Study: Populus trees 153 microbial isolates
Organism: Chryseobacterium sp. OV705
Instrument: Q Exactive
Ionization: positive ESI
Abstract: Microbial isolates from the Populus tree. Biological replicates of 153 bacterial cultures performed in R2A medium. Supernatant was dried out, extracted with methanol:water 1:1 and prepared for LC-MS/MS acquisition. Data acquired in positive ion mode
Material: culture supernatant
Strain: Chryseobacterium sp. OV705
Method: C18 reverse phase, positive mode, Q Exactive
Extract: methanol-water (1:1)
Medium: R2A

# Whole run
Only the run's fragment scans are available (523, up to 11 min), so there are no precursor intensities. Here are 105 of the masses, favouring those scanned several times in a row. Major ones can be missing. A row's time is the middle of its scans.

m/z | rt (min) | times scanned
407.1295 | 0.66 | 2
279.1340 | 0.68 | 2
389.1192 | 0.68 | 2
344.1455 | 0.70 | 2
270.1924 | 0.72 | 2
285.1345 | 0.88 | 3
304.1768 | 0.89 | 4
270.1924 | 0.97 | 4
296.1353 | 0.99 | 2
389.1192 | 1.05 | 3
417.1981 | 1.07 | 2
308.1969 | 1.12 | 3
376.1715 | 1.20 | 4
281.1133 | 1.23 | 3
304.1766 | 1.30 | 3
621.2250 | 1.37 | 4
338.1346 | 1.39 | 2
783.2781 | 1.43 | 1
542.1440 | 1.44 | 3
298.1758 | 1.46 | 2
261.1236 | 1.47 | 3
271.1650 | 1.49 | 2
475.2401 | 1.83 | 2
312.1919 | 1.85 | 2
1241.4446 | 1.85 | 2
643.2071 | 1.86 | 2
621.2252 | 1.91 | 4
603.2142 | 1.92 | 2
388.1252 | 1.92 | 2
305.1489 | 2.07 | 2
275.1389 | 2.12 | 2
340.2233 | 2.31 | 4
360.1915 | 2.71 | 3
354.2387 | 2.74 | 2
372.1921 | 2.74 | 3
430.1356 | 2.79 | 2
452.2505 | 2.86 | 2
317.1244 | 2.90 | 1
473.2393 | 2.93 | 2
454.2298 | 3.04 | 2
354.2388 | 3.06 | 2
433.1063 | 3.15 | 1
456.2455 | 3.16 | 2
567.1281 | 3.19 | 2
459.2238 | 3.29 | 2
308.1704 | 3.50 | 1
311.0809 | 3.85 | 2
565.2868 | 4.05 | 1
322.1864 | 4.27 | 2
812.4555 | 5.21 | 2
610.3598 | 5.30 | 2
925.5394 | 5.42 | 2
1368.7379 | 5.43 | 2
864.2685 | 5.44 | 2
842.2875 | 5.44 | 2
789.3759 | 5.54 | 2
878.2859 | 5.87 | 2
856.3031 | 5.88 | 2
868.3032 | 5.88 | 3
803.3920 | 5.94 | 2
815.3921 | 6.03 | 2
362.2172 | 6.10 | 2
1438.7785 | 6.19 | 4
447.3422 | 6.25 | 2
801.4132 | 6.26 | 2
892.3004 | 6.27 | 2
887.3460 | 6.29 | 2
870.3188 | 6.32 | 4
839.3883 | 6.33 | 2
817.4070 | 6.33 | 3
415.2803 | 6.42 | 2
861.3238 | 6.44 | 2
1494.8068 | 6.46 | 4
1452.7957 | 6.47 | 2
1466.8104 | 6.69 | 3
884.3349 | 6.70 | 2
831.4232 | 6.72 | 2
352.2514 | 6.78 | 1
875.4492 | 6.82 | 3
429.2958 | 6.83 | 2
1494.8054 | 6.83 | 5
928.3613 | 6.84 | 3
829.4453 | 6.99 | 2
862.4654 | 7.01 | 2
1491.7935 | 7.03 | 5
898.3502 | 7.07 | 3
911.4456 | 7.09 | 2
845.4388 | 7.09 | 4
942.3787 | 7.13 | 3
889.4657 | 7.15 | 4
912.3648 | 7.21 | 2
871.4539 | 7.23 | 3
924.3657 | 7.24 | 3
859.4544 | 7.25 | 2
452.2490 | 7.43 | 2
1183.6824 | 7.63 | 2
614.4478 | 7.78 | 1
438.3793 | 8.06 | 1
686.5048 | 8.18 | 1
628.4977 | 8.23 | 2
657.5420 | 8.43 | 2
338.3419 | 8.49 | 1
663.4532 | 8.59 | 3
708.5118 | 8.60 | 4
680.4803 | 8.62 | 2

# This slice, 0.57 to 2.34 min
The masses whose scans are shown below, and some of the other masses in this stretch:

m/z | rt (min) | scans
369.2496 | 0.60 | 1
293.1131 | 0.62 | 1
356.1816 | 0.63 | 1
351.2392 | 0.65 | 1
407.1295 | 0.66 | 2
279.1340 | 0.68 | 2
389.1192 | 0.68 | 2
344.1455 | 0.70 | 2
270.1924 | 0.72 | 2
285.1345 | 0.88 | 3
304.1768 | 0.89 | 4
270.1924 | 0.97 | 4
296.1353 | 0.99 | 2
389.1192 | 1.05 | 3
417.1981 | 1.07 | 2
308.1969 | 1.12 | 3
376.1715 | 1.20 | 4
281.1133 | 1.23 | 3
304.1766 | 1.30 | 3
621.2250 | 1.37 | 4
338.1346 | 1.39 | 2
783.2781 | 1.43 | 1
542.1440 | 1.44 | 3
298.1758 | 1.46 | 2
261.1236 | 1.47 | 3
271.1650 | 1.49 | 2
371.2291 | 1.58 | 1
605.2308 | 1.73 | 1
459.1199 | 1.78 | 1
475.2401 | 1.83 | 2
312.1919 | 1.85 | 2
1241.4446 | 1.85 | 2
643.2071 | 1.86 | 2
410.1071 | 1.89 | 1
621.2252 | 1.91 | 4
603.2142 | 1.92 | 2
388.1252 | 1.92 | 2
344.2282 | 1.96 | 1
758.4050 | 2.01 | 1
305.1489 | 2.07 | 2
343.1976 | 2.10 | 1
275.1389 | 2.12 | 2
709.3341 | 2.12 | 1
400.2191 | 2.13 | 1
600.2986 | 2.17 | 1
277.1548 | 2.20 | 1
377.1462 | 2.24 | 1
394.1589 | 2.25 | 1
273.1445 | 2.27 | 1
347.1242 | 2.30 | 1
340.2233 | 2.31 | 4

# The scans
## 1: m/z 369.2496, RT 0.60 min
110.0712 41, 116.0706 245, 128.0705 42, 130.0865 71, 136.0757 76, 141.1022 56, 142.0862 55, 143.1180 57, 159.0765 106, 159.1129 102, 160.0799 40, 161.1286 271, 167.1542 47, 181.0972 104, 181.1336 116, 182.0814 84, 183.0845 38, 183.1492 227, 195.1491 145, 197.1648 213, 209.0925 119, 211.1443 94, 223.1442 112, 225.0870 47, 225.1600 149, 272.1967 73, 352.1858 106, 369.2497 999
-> Likely formula C18H32N4O4 ([M+H]+, ion C18H33N4O4+). (p = 0.78).
Annotated peaks:
110.0712 C5H8N3+
116.0706 C5H10NO2+
128.0705 C6H10NO2+
130.0865 C6H12NO2+
136.0757 C8H10NO+
141.1022 C7H13N2O+
142.0862 C7H12NO2+
143.1180 C7H15N2O+
159.0765 C6H11N2O3+
159.1129 C7H15N2O2+
161.1286 C7H17N2O2+
167.1542 C10H19N2+
181.0972 C9H13N2O2+
181.1336 C10H17N2O+
182.0814 C9H12NO3+
183.1492 C10H19N2O+
195.1491 C11H19N2O+
197.1648 C11H21N2O+
209.0925 C10H13N2O3+
211.1443 C11H19N2O2+
223.1442 C12H19N2O2+
225.0870 C10H13N2O4+
225.1600 C12H21N2O2+
272.1967 C13H26N3O3+
369.2497 precursor

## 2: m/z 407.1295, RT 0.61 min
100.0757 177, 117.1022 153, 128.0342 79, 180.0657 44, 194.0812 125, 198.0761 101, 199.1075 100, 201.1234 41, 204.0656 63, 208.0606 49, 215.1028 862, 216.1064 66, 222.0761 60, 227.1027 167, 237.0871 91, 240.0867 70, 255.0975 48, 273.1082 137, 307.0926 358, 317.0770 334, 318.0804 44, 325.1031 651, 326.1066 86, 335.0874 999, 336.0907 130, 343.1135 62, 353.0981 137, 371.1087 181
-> Likely formula C15H22N2O11 ([M+H]+, ion C15H23N2O11+). (p = 0.96).
Annotated peaks:
100.0757 C5H10NO+
117.1022 C5H13N2O+
128.0342 C5H6NO3+
180.0657 C9H10NO3+
194.0812 C10H12NO3+
198.0761 C9H12NO4+
199.1075 C9H15N2O3+
201.1234 C9H17N2O3+
204.0656 C11H10NO3+
208.0606 C10H10NO4+
215.1028 C9H15N2O4+
222.0761 C11H12NO4+
227.1027 C10H15N2O4+
237.0871 C11H13N2O4+
240.0867 C11H14NO5+
255.0975 C11H15N2O5+
273.1082 C11H17N2O6+
307.0926 C14H15N2O6+
317.0770 C15H13N2O6+
325.1031 C14H17N2O7+
335.0874 C15H15N2O7+
343.1135 C14H19N2O8+
353.0981 C15H17N2O8+
371.1087 C15H19N2O9+

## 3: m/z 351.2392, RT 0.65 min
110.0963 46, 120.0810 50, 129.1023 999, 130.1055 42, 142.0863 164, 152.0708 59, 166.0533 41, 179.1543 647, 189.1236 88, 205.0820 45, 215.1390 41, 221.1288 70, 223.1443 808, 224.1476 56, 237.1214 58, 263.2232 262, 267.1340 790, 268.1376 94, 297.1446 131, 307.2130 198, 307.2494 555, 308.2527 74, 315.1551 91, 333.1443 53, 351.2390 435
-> Tentative composition C18H31N4O3+. Another ion of the same compound would help confirm this. (p = 0.74).
Annotated peaks:
110.0963 C7H12N+
120.0810 C8H10N+
129.1023 C6H13N2O+
142.0863 C7H12NO2+
152.0708 C8H10NO2+
179.1543 C11H19N2+
189.1236 C8H17N2O3+
215.1390 C10H19N2O3+
221.1288 C12H17N2O2+
223.1443 C12H19N2O2+
263.2232 C15H27N4+
307.2130 C16H27N4O2+
307.2494 C17H31N4O+
351.2390 precursor

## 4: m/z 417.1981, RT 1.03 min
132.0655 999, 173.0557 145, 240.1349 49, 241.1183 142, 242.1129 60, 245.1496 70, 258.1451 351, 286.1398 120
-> Likely formula C17H28N4O8 ([M+H]+, ion C17H29N4O8+). (p = 0.99).
Annotated peaks:
132.0655 C5H10NO3+
173.0557 C6H9N2O4+
240.1349 C11H18N3O3+
241.1183 C11H17N2O4+
242.1129 C10H16N3O4+
245.1496 C11H21N2O4+
258.1451 C11H20N3O4+
286.1398 C12H20N3O5+
Structure candidates for C17H28N4O8 [M+H]+, most likely first:
CCC(C)C(NC(=O)C(CC(=O)O)NC(=O)CN)C(=O)N1CC(O)CC1C(=O)O (in silico) (0.15)
not listed (0.85)

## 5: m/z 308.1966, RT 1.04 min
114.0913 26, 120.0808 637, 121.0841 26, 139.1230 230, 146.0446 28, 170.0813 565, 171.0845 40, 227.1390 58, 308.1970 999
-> The ion is C16H26N3O3+. (p = 0.92).
Annotated peaks:
114.0913 C6H12NO+
120.0808 C8H10N+
139.1230 C8H15N2+
170.0813 C8H12NO3+
227.1390 C11H19N2O3+
308.1970 precursor

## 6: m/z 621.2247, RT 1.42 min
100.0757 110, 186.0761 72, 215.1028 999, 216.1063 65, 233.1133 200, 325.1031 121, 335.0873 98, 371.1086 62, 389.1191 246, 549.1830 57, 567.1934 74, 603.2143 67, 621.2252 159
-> Tentative composition C24H37N4O15+. (p = 0.59).
Annotated peaks:
100.0757 C5H10NO+
186.0761 C8H12NO4+
215.1028 C9H15N2O4+
233.1133 C9H17N2O5+
325.1031 C14H17N2O7+
335.0873 C15H15N2O7+
371.1086 C15H19N2O9+
389.1191 C15H21N2O10+
567.1934 C24H31N4O12+
603.2143 C24H35N4O14+
621.2252 precursor

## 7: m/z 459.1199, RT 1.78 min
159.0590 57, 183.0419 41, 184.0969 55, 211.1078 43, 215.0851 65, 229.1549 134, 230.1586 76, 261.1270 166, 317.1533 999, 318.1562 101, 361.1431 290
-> Likely formula C15H27N2O10PS ([M+H]+, ion C15H28N2O10PS+). (p = 0.90).
Annotated peaks:
159.0590 C6H11N2OS+
183.0419 C5H12O5P+
184.0969 C9H14NO3+
211.1078 C10H15N2O3+
215.0851 C9H15N2O2S+
229.1549 C11H21N2O3+
261.1270 C11H21N2O3S+
317.1533 C14H25N2O4S+
361.1431 C15H25N2O6S+
Structure candidates for C15H27N2O10PS [M+H]+, most likely first:
CC(C(=O)O)C(=O)SCCNC(=O)CCNC(=O)C(O)C(C)(C)COP(=O)(O)O (0.17)
not listed (0.83)

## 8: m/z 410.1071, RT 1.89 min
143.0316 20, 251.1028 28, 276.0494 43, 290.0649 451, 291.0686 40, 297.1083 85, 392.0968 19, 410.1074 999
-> Likely formula C17H17N5O6 ([M+Na]+, ion C17H17N5NaO6+). (p = 0.93). Class: Pteridines and derivatives.
Annotated peaks:
143.0316 C4H8NaO4+
251.1028 C12H15N2O4+
392.0968 C17H15N5NaO5+
410.1074 precursor
Structure candidates for C17H17N5O6 [M+Na]+, most likely first:
Cc1cc2nc3c(=O)[nH]c(=O)nc-3n(CC(O)C(O)C(O)CO)c2cc1C#N (0.11)
not listed (0.89)

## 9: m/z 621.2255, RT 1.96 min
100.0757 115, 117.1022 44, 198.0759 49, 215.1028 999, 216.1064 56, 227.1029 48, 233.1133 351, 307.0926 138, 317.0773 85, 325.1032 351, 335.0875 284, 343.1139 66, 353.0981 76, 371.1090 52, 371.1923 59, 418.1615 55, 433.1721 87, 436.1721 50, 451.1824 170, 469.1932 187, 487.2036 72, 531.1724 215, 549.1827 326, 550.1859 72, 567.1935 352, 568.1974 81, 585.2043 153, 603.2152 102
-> Tentative composition C24H37N4O15+. (p = 0.59).
Annotated peaks:
100.0757 C5H10NO+
117.1022 C5H13N2O+
198.0759 C9H12NO4+
215.1028 C9H15N2O4+
227.1029 C10H15N2O4+
233.1133 C9H17N2O5+
307.0926 C14H15N2O6+
317.0773 C15H13N2O6+
325.1032 C14H17N2O7+
335.0875 C15H15N2O7+
343.1139 C14H19N2O8+
353.0981 C15H17N2O8+
371.1090 C15H19N2O9+
433.1721 C19H29O11+
436.1721 C20H26N3O8+
567.1935 C24H31N4O12+
585.2043 C24H33N4O13+
603.2152 C24H35N4O14+

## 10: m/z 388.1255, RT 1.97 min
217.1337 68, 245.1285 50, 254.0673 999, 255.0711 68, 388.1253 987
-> Appears at about the same time as scan 8, and together they fit one molecule, C17H17N5O6, as [M+Na]+ there and [M+H]+ here. Tentatively Cc1cc2nc3c(=O)[nH]c(=O)nc-3n(CC(O)C(O)C(O)CO)c2cc1C#N or a related isomer (C17H17N5O6, [M+H]+). (p = 0.51). Class: Pteridines and derivatives.
Annotated peaks:
245.1285 C14H17N2O2+
254.0673 C12H8N5O2+
388.1253 precursor
Structure candidates for C17H17N5O6 [M+H]+, most likely first:
Cc1cc2nc3c(=O)[nH]c(=O)nc-3n(CC(O)C(O)C(O)CO)c2cc1C#N (0.30)
[C-]#[N+]c1cc2c(cc1C)nc1c(=O)[nH]c(=O)nc-1n2CC(O)C(O)C(O)CO (0.16)
not listed (0.54)

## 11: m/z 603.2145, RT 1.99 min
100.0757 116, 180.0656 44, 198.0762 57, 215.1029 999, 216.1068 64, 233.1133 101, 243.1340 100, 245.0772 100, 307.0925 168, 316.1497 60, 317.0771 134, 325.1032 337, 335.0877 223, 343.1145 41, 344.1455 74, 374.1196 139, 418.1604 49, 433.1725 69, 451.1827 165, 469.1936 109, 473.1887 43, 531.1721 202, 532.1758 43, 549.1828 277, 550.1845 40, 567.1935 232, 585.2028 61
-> Tentative composition C24H35N4O14+. (p = 0.61).
Annotated peaks:
100.0757 C5H10NO+
180.0656 C9H10NO3+
198.0762 C9H12NO4+
215.1029 C9H15N2O4+
233.1133 C9H17N2O5+
243.1340 C11H19N2O4+
245.0772 C9H13N2O6+
307.0925 C14H15N2O6+
316.1497 C13H22N3O6+
317.0771 C15H13N2O6+
325.1032 C14H17N2O7+
335.0877 C15H15N2O7+
343.1145 C14H19N2O8+
344.1455 C14H22N3O7+
374.1196 C14H20N3O9+
418.1604 C20H24N3O7+
549.1828 C24H29N4O11+
567.1935 C24H31N4O12+
585.2028 C24H33N4O13+

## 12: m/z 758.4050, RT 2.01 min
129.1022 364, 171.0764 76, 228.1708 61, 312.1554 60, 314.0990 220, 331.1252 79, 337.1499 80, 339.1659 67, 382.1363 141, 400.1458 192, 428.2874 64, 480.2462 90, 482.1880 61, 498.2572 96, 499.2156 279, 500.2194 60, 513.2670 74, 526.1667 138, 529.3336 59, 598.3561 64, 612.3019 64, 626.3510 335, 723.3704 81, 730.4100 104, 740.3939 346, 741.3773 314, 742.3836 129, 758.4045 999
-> Formula only (level 4): C38H53F2N7O7, [M+H]+.
Annotated peaks:
129.1022 C6H13N2O+
171.0764 C7H11N2O3+
228.1708 C11H22N3O2+
482.1880 C26H26F2N3O4+
498.2572 C28H34F2N3O3+
499.2156 C26H29F2N4O4+
526.1667 C28H26F2NO7+
723.3704 C38H49F2N6O6+
730.4100 C37H54F2N7O6+
740.3939 C38H52F2N7O6+
741.3773 C38H51F2N6O7+
758.4045 precursor

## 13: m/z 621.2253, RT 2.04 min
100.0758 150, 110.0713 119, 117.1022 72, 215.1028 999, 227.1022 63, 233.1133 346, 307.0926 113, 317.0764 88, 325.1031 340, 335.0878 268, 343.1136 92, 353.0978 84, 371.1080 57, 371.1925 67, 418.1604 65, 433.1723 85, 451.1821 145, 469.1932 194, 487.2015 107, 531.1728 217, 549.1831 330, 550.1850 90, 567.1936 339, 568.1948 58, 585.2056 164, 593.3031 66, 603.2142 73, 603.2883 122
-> Tentative composition C24H37N4O15+. (p = 0.59).
Annotated peaks:
100.0758 C5H10NO+
110.0713 C5H8N3+
117.1022 C5H13N2O+
215.1028 C9H15N2O4+
227.1022 C10H15N2O4+
233.1133 C9H17N2O5+
307.0926 C14H15N2O6+
317.0764 C15H13N2O6+
325.1031 C14H17N2O7+
335.0878 C15H15N2O7+
343.1136 C14H19N2O8+
353.0978 C15H17N2O8+
371.1080 C15H19N2O9+
433.1723 C19H29O11+
567.1936 C24H31N4O12+
585.2056 C24H33N4O13+
603.2142 C24H35N4O14+

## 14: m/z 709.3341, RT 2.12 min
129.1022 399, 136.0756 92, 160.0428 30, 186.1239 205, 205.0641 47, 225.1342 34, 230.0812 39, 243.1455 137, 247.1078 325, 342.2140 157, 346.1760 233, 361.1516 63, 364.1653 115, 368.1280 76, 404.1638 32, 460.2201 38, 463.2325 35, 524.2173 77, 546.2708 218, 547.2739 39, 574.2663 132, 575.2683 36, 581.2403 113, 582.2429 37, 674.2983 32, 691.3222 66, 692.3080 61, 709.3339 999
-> Losses from the precursor: NH3 to 692.3080, H2O to 691.3222. Fragments with one fitting formula: 136.0756 C8H10NO+, 129.1022 C6H13N2O+.

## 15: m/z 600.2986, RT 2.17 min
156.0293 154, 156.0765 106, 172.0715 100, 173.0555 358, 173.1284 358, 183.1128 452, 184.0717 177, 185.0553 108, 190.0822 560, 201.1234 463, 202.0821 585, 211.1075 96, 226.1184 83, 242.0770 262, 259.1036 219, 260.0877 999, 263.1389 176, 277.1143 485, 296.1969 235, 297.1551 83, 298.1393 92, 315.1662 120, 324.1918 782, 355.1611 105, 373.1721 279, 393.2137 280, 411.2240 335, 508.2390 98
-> Likely formula C25H41N7O10 ([M+H]+, ion C25H42N7O10+). (p = 0.99). Class: Polypeptides.
Annotated peaks:
156.0293 C6H6NO4+
156.0765 C6H10N3O2+
172.0715 C6H10N3O3+
173.0555 C6H9N2O4+
173.1284 C8H17N2O2+
183.1128 C9H15N2O2+
184.0717 C7H10N3O3+
185.0553 C7H9N2O4+
190.0822 C6H12N3O4+
201.1234 C9H17N2O3+
202.0821 C7H12N3O4+
211.1075 C10H15N2O3+
226.1184 C10H16N3O3+
242.0770 C9H12N3O5+
260.0877 C9H14N3O6+
263.1389 C14H19N2O3+
277.1143 C9H17N4O6+
296.1969 C15H26N3O3+
298.1393 C13H20N3O5+
324.1918 C16H26N3O4+
373.1721 C15H25N4O7+
508.2390 C23H34N5O8+

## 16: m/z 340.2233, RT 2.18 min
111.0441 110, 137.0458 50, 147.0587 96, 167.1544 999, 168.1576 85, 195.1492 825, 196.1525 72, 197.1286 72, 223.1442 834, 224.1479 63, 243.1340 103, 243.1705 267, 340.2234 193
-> Tentative composition C17H30N3O4+. (p = 0.78).
Annotated peaks:
111.0441 C6H7O2+
167.1544 C10H19N2+
195.1492 C11H19N2O+
197.1286 C10H17N2O2+
223.1442 C12H19N2O2+
243.1340 C11H19N2O4+
243.1705 C12H23N2O3+
340.2234 precursor

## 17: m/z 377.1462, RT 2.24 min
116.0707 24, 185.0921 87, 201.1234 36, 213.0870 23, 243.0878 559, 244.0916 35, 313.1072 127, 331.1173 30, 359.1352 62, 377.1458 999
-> [M+H]+ of C17H20N4O6, probably Riboflavin, Cc1cc2nc3c(=O)[nH]c(=O)nc-3n(CC(O)C(O)C(O)CO)c2cc1C. (p = 0.85). Class: Pteridines and derivatives.
Annotated peaks:
116.0707 C5H10NO2+
185.0921 C8H13N2O3+
201.1234 C9H17N2O3+
213.0870 C9H13N2O4+
243.0878 C12H11N4O2+ from *n1c2nc(=O)[nH]c(=O)c-2nc2cc(C)c(C)cc21
313.1072 C16H15N3O4+•
359.1352 C17H19N4O5+
377.1458 precursor
Structure candidates for C17H20N4O6 [M+H]+, most likely first:
Riboflavin, Cc1cc2nc3c(=O)[nH]c(=O)nc-3n(CC(O)C(O)C(O)CO)c2cc1C (0.85)
not listed (0.15)

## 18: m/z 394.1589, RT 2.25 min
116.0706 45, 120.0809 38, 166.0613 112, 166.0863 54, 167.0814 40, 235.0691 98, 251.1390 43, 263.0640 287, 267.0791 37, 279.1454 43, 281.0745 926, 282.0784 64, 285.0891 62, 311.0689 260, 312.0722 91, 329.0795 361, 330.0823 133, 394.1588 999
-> Tentative composition C16H25N3NaO7+. (p = 0.58).
Annotated peaks:
116.0706 C5H10NO2+
120.0809 C8H10N+
166.0613 C7H8N3O2+
166.0863 C9H12NO2+
167.0814 C8H11N2O2+
235.0691 C9H12N2NaO4+
251.1390 C13H19N2O3+
263.0640 C10H12N2NaO5+
281.0745 C10H14N2NaO6+
394.1588 precursor

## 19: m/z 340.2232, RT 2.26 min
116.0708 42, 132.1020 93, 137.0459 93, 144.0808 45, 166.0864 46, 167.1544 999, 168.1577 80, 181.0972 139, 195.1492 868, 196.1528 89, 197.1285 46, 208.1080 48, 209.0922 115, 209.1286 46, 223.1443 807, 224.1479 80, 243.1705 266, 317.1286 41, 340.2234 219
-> Tentative composition C17H30N3O4+. (p = 0.78).
Annotated peaks:
116.0708 C5H10NO2+
132.1020 C6H14NO2+
144.0808 C10H10N+
166.0864 C9H12NO2+
167.1544 C10H19N2+
181.0972 C9H13N2O2+
195.1492 C11H19N2O+
197.1285 C10H17N2O2+
208.1080 C10H14N3O2+
209.0922 C10H13N2O3+
209.1286 C11H17N2O2+
223.1443 C12H19N2O2+
243.1705 C12H23N2O3+
340.2234 precursor

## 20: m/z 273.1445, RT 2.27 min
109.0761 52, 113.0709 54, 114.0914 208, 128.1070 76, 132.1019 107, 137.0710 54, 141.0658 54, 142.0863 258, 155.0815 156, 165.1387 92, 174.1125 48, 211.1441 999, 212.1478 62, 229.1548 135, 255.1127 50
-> Likely formula C12H20N2O5 ([M+H]+, ion C12H21N2O5+). (p = 0.74). Class: Carboxylic acids and derivatives.
Annotated peaks:
109.0761 C6H9N2+
113.0709 C5H9N2O+
114.0914 C6H12NO+
128.1070 C7H14NO+
132.1019 C6H14NO2+
137.0710 C7H9N2O+
141.0658 C6H9N2O2+
142.0863 C7H12NO2+
155.0815 C7H11N2O2+
165.1387 C10H17N2+
174.1125 C8H16NO3+
211.1441 C11H19N2O2+
229.1548 C11H21N2O3+

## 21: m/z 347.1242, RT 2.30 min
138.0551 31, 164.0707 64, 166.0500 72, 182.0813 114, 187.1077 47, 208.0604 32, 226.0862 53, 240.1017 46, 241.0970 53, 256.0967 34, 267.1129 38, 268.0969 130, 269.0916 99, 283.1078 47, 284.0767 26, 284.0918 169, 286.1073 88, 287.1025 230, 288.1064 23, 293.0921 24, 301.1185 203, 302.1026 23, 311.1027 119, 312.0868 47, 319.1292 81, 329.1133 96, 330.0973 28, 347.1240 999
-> Likely formula C17H18N2O6 ([M+H]+, ion C17H19N2O6+). (p = 0.78).
Annotated peaks:
138.0551 C7H8NO2+
164.0707 C9H10NO2+
166.0500 C8H8NO3+
182.0813 C9H12NO3+
208.0604 C10H10NO4+
226.0862 C14H12NO2+
240.1017 C15H14NO2+
241.0970 C14H13N2O2+
256.0967 C15H14NO3+
267.1129 C16H15N2O2+
268.0969 C16H14NO3+
269.0916 C15H13N2O3+
283.1078 C16H15N2O3+
284.0918 C16H14NO4+
286.1073 C16H16NO4+
287.1025 C15H15N2O4+
293.0921 C17H13N2O3+
301.1185 C16H17N2O4+
302.1026 C16H16NO5+
311.1027 C17H15N2O4+
312.0868 C17H14NO5+
319.1292 C16H19N2O5+
329.1133 C17H17N2O5+
330.0973 C17H16NO6+
347.1240 precursor

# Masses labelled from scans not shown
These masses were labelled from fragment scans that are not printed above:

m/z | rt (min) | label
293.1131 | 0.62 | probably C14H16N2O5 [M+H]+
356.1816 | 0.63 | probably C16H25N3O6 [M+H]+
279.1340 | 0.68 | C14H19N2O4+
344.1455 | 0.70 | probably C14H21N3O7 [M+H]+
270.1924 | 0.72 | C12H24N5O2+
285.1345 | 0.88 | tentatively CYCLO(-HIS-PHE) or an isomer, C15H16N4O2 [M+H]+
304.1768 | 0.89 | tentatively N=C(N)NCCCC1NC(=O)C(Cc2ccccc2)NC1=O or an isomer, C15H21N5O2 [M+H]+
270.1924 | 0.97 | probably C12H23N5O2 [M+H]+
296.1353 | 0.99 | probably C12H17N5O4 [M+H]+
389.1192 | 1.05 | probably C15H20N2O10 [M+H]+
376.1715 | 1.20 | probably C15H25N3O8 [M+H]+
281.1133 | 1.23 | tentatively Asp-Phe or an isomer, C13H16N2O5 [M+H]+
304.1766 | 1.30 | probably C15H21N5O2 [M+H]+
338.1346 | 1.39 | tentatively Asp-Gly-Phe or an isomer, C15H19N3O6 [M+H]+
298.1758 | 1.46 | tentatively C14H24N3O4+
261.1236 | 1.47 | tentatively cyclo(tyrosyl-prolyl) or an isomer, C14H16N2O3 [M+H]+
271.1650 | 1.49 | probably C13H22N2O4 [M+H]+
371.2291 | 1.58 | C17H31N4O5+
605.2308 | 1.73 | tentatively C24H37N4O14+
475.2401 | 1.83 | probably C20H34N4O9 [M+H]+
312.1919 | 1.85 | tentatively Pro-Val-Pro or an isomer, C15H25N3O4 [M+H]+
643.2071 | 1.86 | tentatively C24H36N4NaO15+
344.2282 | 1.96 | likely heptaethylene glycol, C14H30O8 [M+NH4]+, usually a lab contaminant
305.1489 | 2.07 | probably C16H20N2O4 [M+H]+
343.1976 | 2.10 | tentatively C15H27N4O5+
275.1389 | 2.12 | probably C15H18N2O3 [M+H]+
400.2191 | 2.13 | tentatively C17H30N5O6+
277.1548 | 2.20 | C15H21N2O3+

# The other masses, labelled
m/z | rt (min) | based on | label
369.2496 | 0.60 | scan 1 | probably C18H32N4O4 [M+H]+
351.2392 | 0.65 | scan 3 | tentatively C18H31N4O3+
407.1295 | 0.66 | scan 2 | probably C15H22N2O11 [M+H]+
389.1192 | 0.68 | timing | probably [M+H-H2O]+ of the molecule that gives 407.1295 (C15H22N2O11)
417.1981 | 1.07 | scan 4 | probably C17H28N4O8 [M+H]+
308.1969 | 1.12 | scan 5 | C16H26N3O3+
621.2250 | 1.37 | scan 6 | tentatively C24H37N4O15+
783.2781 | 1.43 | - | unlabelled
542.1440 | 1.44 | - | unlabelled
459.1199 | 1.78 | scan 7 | probably C15H27N2O10PS [M+H]+
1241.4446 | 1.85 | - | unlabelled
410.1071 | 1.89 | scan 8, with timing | probably [M+Na]+ of the molecule that gives 388.1252 (C17H17N5O6)
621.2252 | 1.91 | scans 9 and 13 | tentatively C24H37N4O15+
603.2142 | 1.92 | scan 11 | tentatively C24H35N4O14+
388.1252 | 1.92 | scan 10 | tentatively Cc1cc2nc3c(=O)[nH]c(=O)nc-3n(CC(O)C(O)C(O)CO)c2cc1C#N or an isomer, C17H17N5O6 [M+H]+
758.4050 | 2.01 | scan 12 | probably C38H53F2N7O7 [M+H]+
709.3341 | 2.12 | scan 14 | unlabelled
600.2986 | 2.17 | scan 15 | probably C25H41N7O10 [M+H]+
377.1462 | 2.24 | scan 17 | likely Riboflavin, C17H20N4O6 [M+H]+
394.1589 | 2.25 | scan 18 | tentatively C16H25N3NaO7+
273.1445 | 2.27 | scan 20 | probably C12H20N2O5 [M+H]+
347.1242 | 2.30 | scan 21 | probably C17H18N2O6 [M+H]+
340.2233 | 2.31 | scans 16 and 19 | tentatively C17H30N3O4+

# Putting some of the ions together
- At 0.66 min, 2 masses probably come from one molecule, C15H22N2O11: 407.1295 [M+H]+ and 389.1192 [M+H-H2O]+.
- At 1.92 min, 2 masses probably come from one molecule, tentatively Cc1cc2nc3c(=O)[nH]c(=O)nc-3n(CC(O)C(O)C(O)CO)c2cc1C#N or an isomer (C17H17N5O6): 388.1252 [M+H]+ and 410.1071 [M+Na]+.